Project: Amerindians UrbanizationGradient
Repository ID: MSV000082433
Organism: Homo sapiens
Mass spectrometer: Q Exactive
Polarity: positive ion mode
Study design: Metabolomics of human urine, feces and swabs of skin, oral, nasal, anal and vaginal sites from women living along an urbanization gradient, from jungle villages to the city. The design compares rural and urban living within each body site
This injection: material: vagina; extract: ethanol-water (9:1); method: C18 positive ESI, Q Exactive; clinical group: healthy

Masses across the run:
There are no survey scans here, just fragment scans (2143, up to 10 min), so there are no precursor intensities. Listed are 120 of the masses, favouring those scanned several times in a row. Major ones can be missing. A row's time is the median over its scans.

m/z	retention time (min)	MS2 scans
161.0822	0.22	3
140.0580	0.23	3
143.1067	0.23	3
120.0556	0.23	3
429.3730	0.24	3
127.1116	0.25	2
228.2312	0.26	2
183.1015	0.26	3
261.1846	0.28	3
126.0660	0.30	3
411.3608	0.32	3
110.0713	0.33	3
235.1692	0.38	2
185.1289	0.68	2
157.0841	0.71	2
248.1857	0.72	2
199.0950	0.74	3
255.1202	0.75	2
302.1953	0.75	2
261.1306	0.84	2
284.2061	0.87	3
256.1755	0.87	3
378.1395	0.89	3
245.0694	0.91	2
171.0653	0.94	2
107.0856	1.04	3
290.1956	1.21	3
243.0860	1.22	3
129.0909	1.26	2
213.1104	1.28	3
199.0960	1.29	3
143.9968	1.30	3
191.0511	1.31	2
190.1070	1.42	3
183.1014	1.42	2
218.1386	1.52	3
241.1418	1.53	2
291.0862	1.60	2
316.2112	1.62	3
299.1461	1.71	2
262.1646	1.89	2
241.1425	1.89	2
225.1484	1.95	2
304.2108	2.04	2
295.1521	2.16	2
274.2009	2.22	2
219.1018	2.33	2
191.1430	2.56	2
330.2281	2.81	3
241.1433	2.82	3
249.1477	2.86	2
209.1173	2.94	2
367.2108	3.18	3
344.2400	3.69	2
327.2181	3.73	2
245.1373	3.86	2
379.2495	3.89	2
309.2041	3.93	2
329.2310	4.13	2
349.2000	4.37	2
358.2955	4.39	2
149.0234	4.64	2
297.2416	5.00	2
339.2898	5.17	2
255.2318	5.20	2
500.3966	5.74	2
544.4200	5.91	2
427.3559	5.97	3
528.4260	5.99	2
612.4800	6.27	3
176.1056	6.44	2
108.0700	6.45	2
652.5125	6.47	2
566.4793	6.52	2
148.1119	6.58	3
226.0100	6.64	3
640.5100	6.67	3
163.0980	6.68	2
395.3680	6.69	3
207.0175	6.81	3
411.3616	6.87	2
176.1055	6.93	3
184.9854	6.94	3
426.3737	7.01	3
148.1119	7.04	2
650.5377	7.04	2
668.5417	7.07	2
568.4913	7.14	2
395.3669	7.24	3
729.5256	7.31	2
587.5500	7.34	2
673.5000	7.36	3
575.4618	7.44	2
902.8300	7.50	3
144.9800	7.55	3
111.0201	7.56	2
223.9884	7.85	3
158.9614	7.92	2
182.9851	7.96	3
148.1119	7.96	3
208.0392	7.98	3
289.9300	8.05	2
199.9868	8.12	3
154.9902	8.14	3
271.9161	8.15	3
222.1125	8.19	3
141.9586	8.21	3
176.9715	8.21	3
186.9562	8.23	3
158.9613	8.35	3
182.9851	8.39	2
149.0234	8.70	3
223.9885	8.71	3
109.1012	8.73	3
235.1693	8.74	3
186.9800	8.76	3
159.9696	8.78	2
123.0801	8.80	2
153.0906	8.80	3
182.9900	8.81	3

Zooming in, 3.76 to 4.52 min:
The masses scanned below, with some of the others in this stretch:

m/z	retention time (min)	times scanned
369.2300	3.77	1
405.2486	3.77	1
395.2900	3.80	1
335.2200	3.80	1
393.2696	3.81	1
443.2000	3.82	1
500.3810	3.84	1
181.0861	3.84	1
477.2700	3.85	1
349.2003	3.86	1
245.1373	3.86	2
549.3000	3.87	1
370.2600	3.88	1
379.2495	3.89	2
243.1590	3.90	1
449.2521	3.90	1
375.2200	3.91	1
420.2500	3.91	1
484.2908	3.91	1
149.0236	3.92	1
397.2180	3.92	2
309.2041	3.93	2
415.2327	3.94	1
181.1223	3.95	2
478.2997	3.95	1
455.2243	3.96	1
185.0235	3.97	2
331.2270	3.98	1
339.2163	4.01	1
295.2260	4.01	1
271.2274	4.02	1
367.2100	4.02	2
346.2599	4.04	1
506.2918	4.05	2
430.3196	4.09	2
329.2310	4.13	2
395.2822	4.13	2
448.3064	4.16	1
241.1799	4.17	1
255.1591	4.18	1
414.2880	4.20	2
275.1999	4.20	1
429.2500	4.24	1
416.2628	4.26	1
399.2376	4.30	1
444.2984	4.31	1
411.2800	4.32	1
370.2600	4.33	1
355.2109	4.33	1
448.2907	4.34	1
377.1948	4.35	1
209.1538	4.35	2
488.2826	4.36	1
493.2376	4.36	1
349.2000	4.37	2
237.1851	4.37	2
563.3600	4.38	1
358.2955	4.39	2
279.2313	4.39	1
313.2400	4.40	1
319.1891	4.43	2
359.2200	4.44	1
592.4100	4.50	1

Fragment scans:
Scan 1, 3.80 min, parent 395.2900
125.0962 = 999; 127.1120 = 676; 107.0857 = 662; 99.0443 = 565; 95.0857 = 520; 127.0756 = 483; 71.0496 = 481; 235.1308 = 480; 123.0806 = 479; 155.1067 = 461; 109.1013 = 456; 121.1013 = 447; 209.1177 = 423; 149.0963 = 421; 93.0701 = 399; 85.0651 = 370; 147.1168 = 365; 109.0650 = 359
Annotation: Tentative composition C22H39N2O4+. A better scan would help confirm this.
Annotated peaks: m/z 71.0496 C4H7O+; m/z 85.0651 C5H9O+; m/z 93.0701 C7H9+; m/z 95.0857 C7H11+; m/z 99.0443 C5H7O2+; m/z 107.0857 C8H11+; m/z 109.0650 C7H9O+; m/z 109.1013 C8H13+; m/z 127.0756 C7H11O2+; m/z 127.1120 C8H15O+; m/z 147.1168 C11H15+; m/z 149.0963 C10H13O+; m/z 155.1067 C9H15O2+; m/z 209.1177 C12H17O3+ (loss of C10H22N2O)

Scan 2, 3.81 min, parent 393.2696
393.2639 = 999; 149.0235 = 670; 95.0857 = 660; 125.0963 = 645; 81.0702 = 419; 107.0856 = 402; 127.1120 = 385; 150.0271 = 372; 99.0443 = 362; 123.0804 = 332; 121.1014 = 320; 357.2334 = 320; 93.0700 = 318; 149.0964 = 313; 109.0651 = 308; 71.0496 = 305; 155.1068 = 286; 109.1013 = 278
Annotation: Small ions: 109.1013 C8H13+, 109.0651 C7H9O+, 107.0856 C8H11+, 95.0857 C7H11+, 93.0700 C7H9+, 81.0702 C6H9+, 71.0496 C4H7O+.

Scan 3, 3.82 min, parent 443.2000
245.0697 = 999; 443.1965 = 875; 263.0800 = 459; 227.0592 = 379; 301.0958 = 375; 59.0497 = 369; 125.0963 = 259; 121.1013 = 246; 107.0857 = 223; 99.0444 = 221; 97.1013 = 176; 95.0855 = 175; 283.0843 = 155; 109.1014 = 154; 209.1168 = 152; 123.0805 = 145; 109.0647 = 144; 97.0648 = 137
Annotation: Small ions: 109.1014 C8H13+, 107.0857 C8H11+, 99.0444 C5H7O2+, 97.1013 C7H13+, 95.0855 C7H11+, 59.0497 C3H7O+.

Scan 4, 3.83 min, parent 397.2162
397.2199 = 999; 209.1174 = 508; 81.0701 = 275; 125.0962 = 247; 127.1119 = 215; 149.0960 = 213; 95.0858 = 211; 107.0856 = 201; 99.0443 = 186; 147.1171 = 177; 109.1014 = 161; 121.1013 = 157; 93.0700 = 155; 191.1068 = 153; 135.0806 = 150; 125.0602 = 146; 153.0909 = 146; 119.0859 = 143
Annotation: Ranked ion formulas (unconfirmed): C20H33N2O4S+ 0.13. Small ions: 147.1171 C11H15+, 125.0602 C7H9O2+, 119.0859 C9H11+, 109.1014 C8H13+, 107.0856 C8H11+, 95.0858 C7H11+, 93.0700 C7H9+, 81.0701 C6H9+.

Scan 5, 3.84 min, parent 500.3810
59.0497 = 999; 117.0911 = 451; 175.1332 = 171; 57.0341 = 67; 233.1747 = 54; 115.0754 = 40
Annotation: [M+NH4]+ of C24H50O9, probably PPG (8), CC(O)COC(C)COC(C)COC(C)COC(C)COC(C)COC(C)COC(C)CO.
Annotated peaks: m/z 57.0341 C3H5O+; m/z 59.0497 C3H7O+; m/z 115.0754 C6H11O2+; m/z 117.0911 C6H13O2+; m/z 175.1332 C9H19O3+; m/z 233.1747 C12H25O4+
Ranked candidates for C24H50O9 [M+NH4]+: 0.72 PPG (8), CC(O)COC(C)COC(C)COC(C)COC(C)COC(C)COC(C)COC(C)CO; 0.06 CC(O)COC(C)COC(C)COC(C)COCC(C)OCC(C)OCC(C)OCC(C)O; 0.22 other

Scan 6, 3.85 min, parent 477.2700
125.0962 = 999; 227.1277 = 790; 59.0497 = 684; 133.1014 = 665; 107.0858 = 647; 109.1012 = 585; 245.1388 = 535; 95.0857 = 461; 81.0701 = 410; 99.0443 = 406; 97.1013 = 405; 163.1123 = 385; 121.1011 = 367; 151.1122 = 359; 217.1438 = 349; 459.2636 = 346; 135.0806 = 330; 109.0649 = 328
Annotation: Tentative composition C23H41O10+. This ion alone may not settle the call.
Annotated peaks: m/z 59.0497 C3H7O+; m/z 81.0701 C6H9+; m/z 95.0857 C7H11+; m/z 97.1013 C7H13+; m/z 99.0443 C5H7O2+; m/z 107.0858 C8H11+; m/z 109.0649 C7H9O+; m/z 109.1012 C8H13+; m/z 135.0806 C9H11O+; m/z 151.1122 C10H15O+; m/z 163.1123 C11H15O+; m/z 217.1438 C11H21O4+; m/z 227.1277 C12H19O4+; m/z 245.1388 C12H21O5+

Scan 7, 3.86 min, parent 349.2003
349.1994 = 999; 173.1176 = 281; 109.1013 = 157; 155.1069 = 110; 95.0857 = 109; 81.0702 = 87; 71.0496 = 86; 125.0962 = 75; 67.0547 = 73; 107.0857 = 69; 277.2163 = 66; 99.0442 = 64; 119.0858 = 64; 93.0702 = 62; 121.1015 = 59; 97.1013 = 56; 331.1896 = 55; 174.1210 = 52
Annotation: Tentative composition C18H30NaO5+.
Annotated peaks: m/z 67.0547 C5H7+; m/z 71.0496 C4H7O+; m/z 81.0702 C6H9+; m/z 93.0702 C7H9+; m/z 95.0857 C7H11+; m/z 97.1013 C7H13+; m/z 99.0442 C5H7O2+; m/z 107.0857 C8H11+; m/z 109.1013 C8H13+; m/z 119.0858 C9H11+; m/z 155.1069 C9H15O2+ (loss of C9H15NaO3); m/z 173.1176 C9H17O3+ (loss of C9H13NaO2); m/z 331.1896 C18H28NaO4+ (loss of H2O); m/z 349.1994 precursor

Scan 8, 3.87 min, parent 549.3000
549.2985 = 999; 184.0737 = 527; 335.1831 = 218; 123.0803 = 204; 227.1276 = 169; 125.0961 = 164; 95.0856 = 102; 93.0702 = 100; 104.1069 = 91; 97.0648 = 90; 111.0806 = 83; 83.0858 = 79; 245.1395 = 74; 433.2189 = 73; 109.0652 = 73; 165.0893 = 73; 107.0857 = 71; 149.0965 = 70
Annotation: Small ions: 149.0965 C10H13O+, 109.0652 C7H9O+, 107.0857 C8H11+, 104.1069 C5H14NO+, 95.0856 C7H11+, 93.0702 C7H9+, 83.0858 C6H11+. Commonly read as 104.1069 (choline), though other structures fit.

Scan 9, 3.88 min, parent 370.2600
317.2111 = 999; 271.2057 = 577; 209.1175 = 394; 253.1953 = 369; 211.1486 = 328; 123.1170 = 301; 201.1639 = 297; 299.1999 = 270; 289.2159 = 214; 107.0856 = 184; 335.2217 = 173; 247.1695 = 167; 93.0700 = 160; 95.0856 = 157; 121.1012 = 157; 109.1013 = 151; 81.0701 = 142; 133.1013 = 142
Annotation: Tentative composition C20H36NO5+.
Annotated peaks: m/z 81.0701 C6H9+; m/z 93.0700 C7H9+; m/z 95.0856 C7H11+; m/z 107.0856 C8H11+; m/z 109.1013 C8H13+; m/z 123.1170 C9H15+; m/z 201.1639 C15H21+; m/z 209.1175 C12H17O3+ (loss of C8H19NO2); m/z 253.1953 C19H25+; m/z 271.2057 C19H27O+; m/z 289.2159 C19H29O2+; m/z 299.1999 C20H27O2+; m/z 317.2111 C20H29O3+ (loss of 2 H2O + NH3); m/z 335.2217 C20H31O4+ (loss of H2O + NH3)

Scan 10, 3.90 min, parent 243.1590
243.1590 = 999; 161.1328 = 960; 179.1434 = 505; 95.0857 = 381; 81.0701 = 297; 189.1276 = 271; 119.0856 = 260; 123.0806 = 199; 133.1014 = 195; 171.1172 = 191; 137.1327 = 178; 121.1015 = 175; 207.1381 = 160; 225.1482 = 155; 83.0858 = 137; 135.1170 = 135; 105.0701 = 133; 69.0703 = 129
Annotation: A weak lead: FA 13:2;O2, C13H22O4, [M+H]+.
Annotated peaks: m/z 69.0703 C5H9+ (loss of C8H14O4); m/z 81.0701 C6H9+ (loss of C7H14O4); m/z 83.0858 C6H11+ (loss of C7H12O4); m/z 95.0857 C7H11+ (loss of C6H12O4); m/z 105.0701 C8H9+; m/z 119.0856 C9H11+; m/z 137.1327 C10H17+ (loss of C3H6O4); m/z 161.1328 C12H17+; m/z 171.1172 C13H15+; m/z 179.1434 C12H19O+ (loss of CH2O2 + H2O); m/z 189.1276 C13H17O+ (loss of 3 H2O); m/z 207.1381 C13H19O2+ (loss of 2 H2O); m/z 225.1482 C13H21O3+ (loss of H2O); m/z 243.1590 precursor

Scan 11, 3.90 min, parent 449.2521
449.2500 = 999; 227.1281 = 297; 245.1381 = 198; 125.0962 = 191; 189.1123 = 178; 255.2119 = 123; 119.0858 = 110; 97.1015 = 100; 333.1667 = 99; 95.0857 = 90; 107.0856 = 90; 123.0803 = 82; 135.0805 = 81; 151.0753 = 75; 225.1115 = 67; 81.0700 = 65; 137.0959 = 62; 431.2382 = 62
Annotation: Ranked ion formulas (unconfirmed): C25H37O7+ 0.84. The first would be C25H36O7 as [M+H]+. Assuming C25H37O7+: assigned product ions: 255.2119 C19H27+, 245.1381 C12H21O5+, 227.1281 C12H19O4+, 225.1115 C12H17O4+, 189.1123 C9H17O4+, 151.0753 C9H11O2+, 137.0959 C9H13O+, 135.0805 C9H11O+, 119.0858 C9H11+, 107.0856 C8H11+, 97.1015 C7H13+, 95.0857 C7H11+, 81.0700 C6H9+.

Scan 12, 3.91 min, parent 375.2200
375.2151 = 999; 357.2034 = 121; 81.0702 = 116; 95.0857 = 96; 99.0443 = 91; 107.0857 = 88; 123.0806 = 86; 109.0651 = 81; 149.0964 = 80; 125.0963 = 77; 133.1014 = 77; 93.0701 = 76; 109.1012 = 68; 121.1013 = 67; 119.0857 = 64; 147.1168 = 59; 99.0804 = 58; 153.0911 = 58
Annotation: Small ions: 147.1168 C11H15+, 119.0857 C9H11+, 109.1012 C8H13+, 107.0857 C8H11+, 95.0857 C7H11+, 93.0701 C7H9+, 81.0702 C6H9+.

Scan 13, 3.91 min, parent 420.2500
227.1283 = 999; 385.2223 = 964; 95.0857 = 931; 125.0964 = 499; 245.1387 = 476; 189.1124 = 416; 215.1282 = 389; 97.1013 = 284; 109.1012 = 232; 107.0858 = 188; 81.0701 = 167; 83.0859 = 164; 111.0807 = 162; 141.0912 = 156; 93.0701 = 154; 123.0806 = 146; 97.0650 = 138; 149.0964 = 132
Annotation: Small ions: 109.1012 C8H13+, 107.0858 C8H11+, 97.1013 C7H13+, 95.0857 C7H11+, 93.0701 C7H9+, 83.0859 C6H11+, 81.0701 C6H9+.

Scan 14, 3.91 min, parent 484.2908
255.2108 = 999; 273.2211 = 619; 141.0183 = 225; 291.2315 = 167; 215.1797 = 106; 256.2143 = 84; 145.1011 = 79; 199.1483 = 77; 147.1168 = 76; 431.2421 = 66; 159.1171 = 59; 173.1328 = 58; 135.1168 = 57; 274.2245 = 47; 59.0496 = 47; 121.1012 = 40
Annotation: [M+NH4]+ of C25H38O8; probably Androsterone glucuronide, CC12CCC3C(CCC4CC(OC5OC(C(=O)O)C(O)C(O)C5O)CCC43C)C1CCC2=O or a near isomer. Likely class: Steroids and steroid derivatives.
Annotated peaks: m/z 59.0496 C3H7O+; m/z 141.0183 C6H5O4+; m/z 145.1011 C11H13+; m/z 147.1168 C11H15+; m/z 159.1171 C12H15+; m/z 173.1328 C13H17+; m/z 199.1483 C15H19+; m/z 215.1797 C16H23+; m/z 255.2108 C19H27+; m/z 273.2211 C19H29O+; m/z 291.2315 C19H31O2+ (loss of C6H11NO6); m/z 431.2421 C25H35O6+ (loss of 2 H2O + NH3)

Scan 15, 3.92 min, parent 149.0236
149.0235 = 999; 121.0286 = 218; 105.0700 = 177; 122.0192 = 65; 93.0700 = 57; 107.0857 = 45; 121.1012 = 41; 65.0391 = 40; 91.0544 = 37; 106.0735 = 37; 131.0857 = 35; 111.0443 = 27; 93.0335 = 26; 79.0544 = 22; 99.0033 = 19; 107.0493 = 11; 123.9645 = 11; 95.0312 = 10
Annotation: The ion is C8H5O3+. May be an in-source fragment.

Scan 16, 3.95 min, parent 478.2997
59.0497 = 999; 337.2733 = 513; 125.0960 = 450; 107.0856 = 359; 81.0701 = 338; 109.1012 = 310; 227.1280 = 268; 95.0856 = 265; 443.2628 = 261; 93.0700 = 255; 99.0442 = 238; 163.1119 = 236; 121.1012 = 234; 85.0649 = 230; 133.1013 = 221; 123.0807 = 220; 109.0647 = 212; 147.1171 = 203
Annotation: Tentative composition C23H44NO9+. A better scan would help confirm this.
Annotated peaks: m/z 59.0497 C3H7O+; m/z 81.0701 C6H9+; m/z 85.0649 C5H9O+; m/z 93.0700 C7H9+; m/z 95.0856 C7H11+; m/z 99.0442 C5H7O2+; m/z 107.0856 C8H11+; m/z 109.0647 C7H9O+; m/z 109.1012 C8H13+; m/z 147.1171 C11H15+; m/z 163.1119 C11H15O+; m/z 227.1280 C12H19O4+; m/z 337.2733 C21H37O3+ (loss of C2H7NO6); m/z 443.2628 C23H39O8+ (loss of H2O + NH3)

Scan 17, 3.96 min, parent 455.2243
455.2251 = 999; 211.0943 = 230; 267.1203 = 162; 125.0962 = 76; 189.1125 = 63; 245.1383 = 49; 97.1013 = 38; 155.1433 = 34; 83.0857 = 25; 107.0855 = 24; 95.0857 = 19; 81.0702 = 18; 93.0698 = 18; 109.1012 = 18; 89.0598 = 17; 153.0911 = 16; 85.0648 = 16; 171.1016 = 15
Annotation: Tentative composition C21H36NaO9+.
Annotated peaks: m/z 81.0702 C6H9+; m/z 83.0857 C6H11+; m/z 85.0648 C5H9O+; m/z 89.0598 C4H9O2+; m/z 93.0698 C7H9+; m/z 95.0857 C7H11+; m/z 97.1013 C7H13+; m/z 107.0855 C8H11+; m/z 109.1012 C8H13+; m/z 153.0911 C9H13O2+; m/z 155.1433 C10H19O+; m/z 171.1016 C9H15O3+; m/z 189.1125 C9H17O4+; m/z 211.0943 C9H16NaO4+; m/z 245.1383 C12H21O5+; m/z 267.1203 C12H20NaO5+ (loss of C9H16O4); m/z 455.2251 precursor

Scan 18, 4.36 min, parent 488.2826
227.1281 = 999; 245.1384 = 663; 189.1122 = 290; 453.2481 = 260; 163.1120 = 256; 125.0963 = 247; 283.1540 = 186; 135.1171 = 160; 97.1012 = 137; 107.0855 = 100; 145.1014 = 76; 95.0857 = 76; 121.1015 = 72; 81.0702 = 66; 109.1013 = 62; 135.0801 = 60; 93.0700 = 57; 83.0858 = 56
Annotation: Tentative composition C24H42NO9+. This ion alone may not settle the call.
Annotated peaks: m/z 81.0702 C6H9+; m/z 83.0858 C6H11+; m/z 93.0700 C7H9+; m/z 95.0857 C7H11+; m/z 97.1012 C7H13+; m/z 107.0855 C8H11+; m/z 109.1013 C8H13+; m/z 135.0801 C9H11O+; m/z 145.1014 C11H13+; m/z 163.1120 C11H15O+; m/z 189.1122 C9H17O4+; m/z 227.1281 C12H19O4+; m/z 245.1384 C12H21O5+; m/z 283.1540 C15H23O5+; m/z 453.2481 C24H37O8+ (loss of H2O + NH3)

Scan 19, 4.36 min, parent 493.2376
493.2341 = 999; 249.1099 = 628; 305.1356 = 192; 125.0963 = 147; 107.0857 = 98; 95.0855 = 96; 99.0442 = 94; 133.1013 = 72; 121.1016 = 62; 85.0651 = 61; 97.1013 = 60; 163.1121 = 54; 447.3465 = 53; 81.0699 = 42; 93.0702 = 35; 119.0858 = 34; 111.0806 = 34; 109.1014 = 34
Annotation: Small ions: 163.1121 C11H15O+, 119.0858 C9H11+, 109.1014 C8H13+, 107.0857 C8H11+, 97.1013 C7H13+, 95.0855 C7H11+, 93.0702 C7H9+, 85.0651 C5H9O+, 81.0699 C6H9+.

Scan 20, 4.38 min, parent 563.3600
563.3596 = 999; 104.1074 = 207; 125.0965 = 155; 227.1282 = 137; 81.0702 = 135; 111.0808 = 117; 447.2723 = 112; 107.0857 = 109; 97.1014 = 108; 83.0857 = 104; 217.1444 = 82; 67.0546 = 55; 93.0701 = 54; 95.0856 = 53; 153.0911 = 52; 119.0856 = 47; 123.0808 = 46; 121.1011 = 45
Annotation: Small ions: 119.0856 C9H11+, 111.0808 C7H11O+, 107.0857 C8H11+, 104.1074 C5H14NO+, 97.1014 C7H13+, 95.0856 C7H11+, 93.0701 C7H9+, 83.0857 C6H11+, 81.0702 C6H9+, 67.0546 C5H7+. Commonly read as 104.1074 (choline), though other structures fit.

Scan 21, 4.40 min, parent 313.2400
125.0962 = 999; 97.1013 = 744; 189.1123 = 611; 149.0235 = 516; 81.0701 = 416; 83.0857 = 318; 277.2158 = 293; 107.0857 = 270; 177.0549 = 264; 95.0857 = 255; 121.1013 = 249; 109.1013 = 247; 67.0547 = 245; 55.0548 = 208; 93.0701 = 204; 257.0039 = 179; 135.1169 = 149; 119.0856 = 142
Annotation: C18H33O4+; most likely C18H32O4 as [M+H]+. No structure assigned.
Annotated peaks: m/z 55.0548 C4H7+; m/z 67.0547 C5H7+; m/z 81.0701 C6H9+; m/z 83.0857 C6H11+; m/z 93.0701 C7H9+; m/z 95.0857 C7H11+; m/z 97.1013 C7H13+; m/z 107.0857 C8H11+; m/z 109.1013 C8H13+; m/z 119.0856 C9H11+; m/z 189.1123 C9H17O4+ (loss of C9H16); m/z 277.2158 C18H29O2+ (loss of 2 H2O)

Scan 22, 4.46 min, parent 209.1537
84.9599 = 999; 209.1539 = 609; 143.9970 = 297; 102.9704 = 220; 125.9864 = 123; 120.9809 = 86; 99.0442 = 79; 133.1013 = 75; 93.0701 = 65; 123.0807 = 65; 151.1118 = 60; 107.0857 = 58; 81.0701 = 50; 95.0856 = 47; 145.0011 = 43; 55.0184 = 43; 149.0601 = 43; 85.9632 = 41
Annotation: The ion is C13H21O2+. A better scan would help confirm this. Much of the strong signal is not assigned to this ion.

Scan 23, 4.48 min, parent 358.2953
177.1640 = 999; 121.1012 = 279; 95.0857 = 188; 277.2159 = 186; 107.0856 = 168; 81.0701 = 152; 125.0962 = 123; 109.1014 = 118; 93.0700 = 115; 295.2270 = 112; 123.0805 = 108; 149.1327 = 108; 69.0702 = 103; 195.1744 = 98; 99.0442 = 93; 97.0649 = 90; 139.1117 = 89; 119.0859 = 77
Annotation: C20H40NO4+; most likely C20H36O4 as [M+NH4]+. No structure assigned.
Annotated peaks: m/z 69.0702 C5H9+; m/z 81.0701 C6H9+; m/z 93.0700 C7H9+; m/z 95.0857 C7H11+; m/z 97.0649 C6H9O+; m/z 99.0442 C5H7O2+; m/z 107.0856 C8H11+; m/z 109.1014 C8H13+; m/z 119.0859 C9H11+; m/z 139.1117 C9H15O+; m/z 149.1327 C11H17+; m/z 177.1640 C13H21+; m/z 195.1744 C13H23O+ (loss of C7H17NO3); m/z 277.2159 C18H29O2+; m/z 295.2270 C18H31O3+

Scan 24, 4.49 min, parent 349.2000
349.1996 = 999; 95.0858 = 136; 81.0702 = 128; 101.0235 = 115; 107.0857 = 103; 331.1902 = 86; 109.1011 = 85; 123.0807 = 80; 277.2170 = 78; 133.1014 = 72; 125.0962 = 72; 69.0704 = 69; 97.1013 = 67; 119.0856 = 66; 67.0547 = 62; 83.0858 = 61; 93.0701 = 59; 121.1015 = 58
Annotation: The ion is C20H29O5+. A better scan would help confirm this.
Annotated peaks: m/z 67.0547 C5H7+; m/z 69.0704 C5H9+; m/z 81.0702 C6H9+; m/z 83.0858 C6H11+; m/z 93.0701 C7H9+; m/z 95.0858 C7H11+; m/z 97.1013 C7H13+; m/z 101.0235 C4H5O3+; m/z 107.0857 C8H11+; m/z 109.1011 C8H13+; m/z 119.0856 C9H11+; m/z 277.2170 C18H29O2+ (loss of C2O3); m/z 331.1902 C20H27O4+ (loss of H2O); m/z 349.1996 precursor

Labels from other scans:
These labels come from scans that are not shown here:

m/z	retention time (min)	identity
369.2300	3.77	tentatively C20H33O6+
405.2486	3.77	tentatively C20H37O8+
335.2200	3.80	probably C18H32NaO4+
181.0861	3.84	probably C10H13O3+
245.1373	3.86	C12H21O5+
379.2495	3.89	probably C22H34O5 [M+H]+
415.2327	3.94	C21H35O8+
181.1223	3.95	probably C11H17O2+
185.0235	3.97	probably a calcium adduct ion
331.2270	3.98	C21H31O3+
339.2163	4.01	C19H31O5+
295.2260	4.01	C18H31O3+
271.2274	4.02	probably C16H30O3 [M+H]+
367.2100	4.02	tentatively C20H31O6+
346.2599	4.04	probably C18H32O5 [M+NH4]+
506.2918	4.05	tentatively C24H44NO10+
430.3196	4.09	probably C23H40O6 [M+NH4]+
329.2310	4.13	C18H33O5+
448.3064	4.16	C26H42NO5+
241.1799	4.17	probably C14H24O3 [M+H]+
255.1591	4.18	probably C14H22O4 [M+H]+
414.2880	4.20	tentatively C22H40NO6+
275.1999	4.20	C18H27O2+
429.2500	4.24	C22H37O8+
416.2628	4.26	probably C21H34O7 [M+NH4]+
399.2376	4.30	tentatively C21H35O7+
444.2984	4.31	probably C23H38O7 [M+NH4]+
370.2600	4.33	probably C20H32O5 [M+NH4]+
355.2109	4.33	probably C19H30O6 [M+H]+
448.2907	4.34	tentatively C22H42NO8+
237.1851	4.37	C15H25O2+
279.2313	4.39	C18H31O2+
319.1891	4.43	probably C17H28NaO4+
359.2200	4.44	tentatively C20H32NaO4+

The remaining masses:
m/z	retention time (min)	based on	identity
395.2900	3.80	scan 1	tentatively C22H39N2O4+
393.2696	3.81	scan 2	unassigned
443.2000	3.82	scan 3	unassigned
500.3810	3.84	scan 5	likely PPG (8), C24H50O9 [M+NH4]+, usually a lab contaminant
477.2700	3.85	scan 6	tentatively C23H41O10+
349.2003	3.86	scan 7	tentatively C18H30NaO5+
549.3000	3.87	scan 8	unassigned
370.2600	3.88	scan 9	tentatively C20H36NO5+
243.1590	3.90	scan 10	tentatively FA 13:2;O2, C13H22O4 [M+H]+
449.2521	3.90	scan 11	unassigned
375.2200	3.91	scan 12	unassigned
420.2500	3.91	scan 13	unassigned
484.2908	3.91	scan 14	likely Androsterone glucuronide or an isomer, C25H38O8 [M+NH4]+
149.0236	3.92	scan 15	probably C8H5O3+
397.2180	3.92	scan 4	unassigned
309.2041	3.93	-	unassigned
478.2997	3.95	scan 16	tentatively C23H44NO9+
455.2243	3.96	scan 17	tentatively C21H36NaO9+
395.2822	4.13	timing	probably [M+H-H2O]+ of the molecule that gives 430.3196 (C23H40O6)
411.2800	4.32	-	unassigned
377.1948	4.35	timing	probably [M+Na]+ of the molecule that gives 355.2109 (C19H30O6)
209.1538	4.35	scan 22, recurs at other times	probably C13H21O2+ (the spectrum may be mixed) (perhaps background, or a peak's tail)
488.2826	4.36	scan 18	tentatively C24H42NO9+
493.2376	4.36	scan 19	unassigned
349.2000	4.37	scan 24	probably C20H29O5+
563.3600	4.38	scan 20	unassigned
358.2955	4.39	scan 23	probably C20H36O4 [M+NH4]+
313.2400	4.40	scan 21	probably C18H32O4 [M+H]+
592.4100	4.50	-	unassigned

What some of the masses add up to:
- At 4.09 min, 2 masses probably come from one molecule, C23H40O6: 430.3196 [M+NH4]+ and 395.2822 [M+H-H2O]+.
- At 4.33 min, 2 masses probably come from one molecule, C19H30O6: 355.2109 [M+H]+ and 377.1948 [M+Na]+.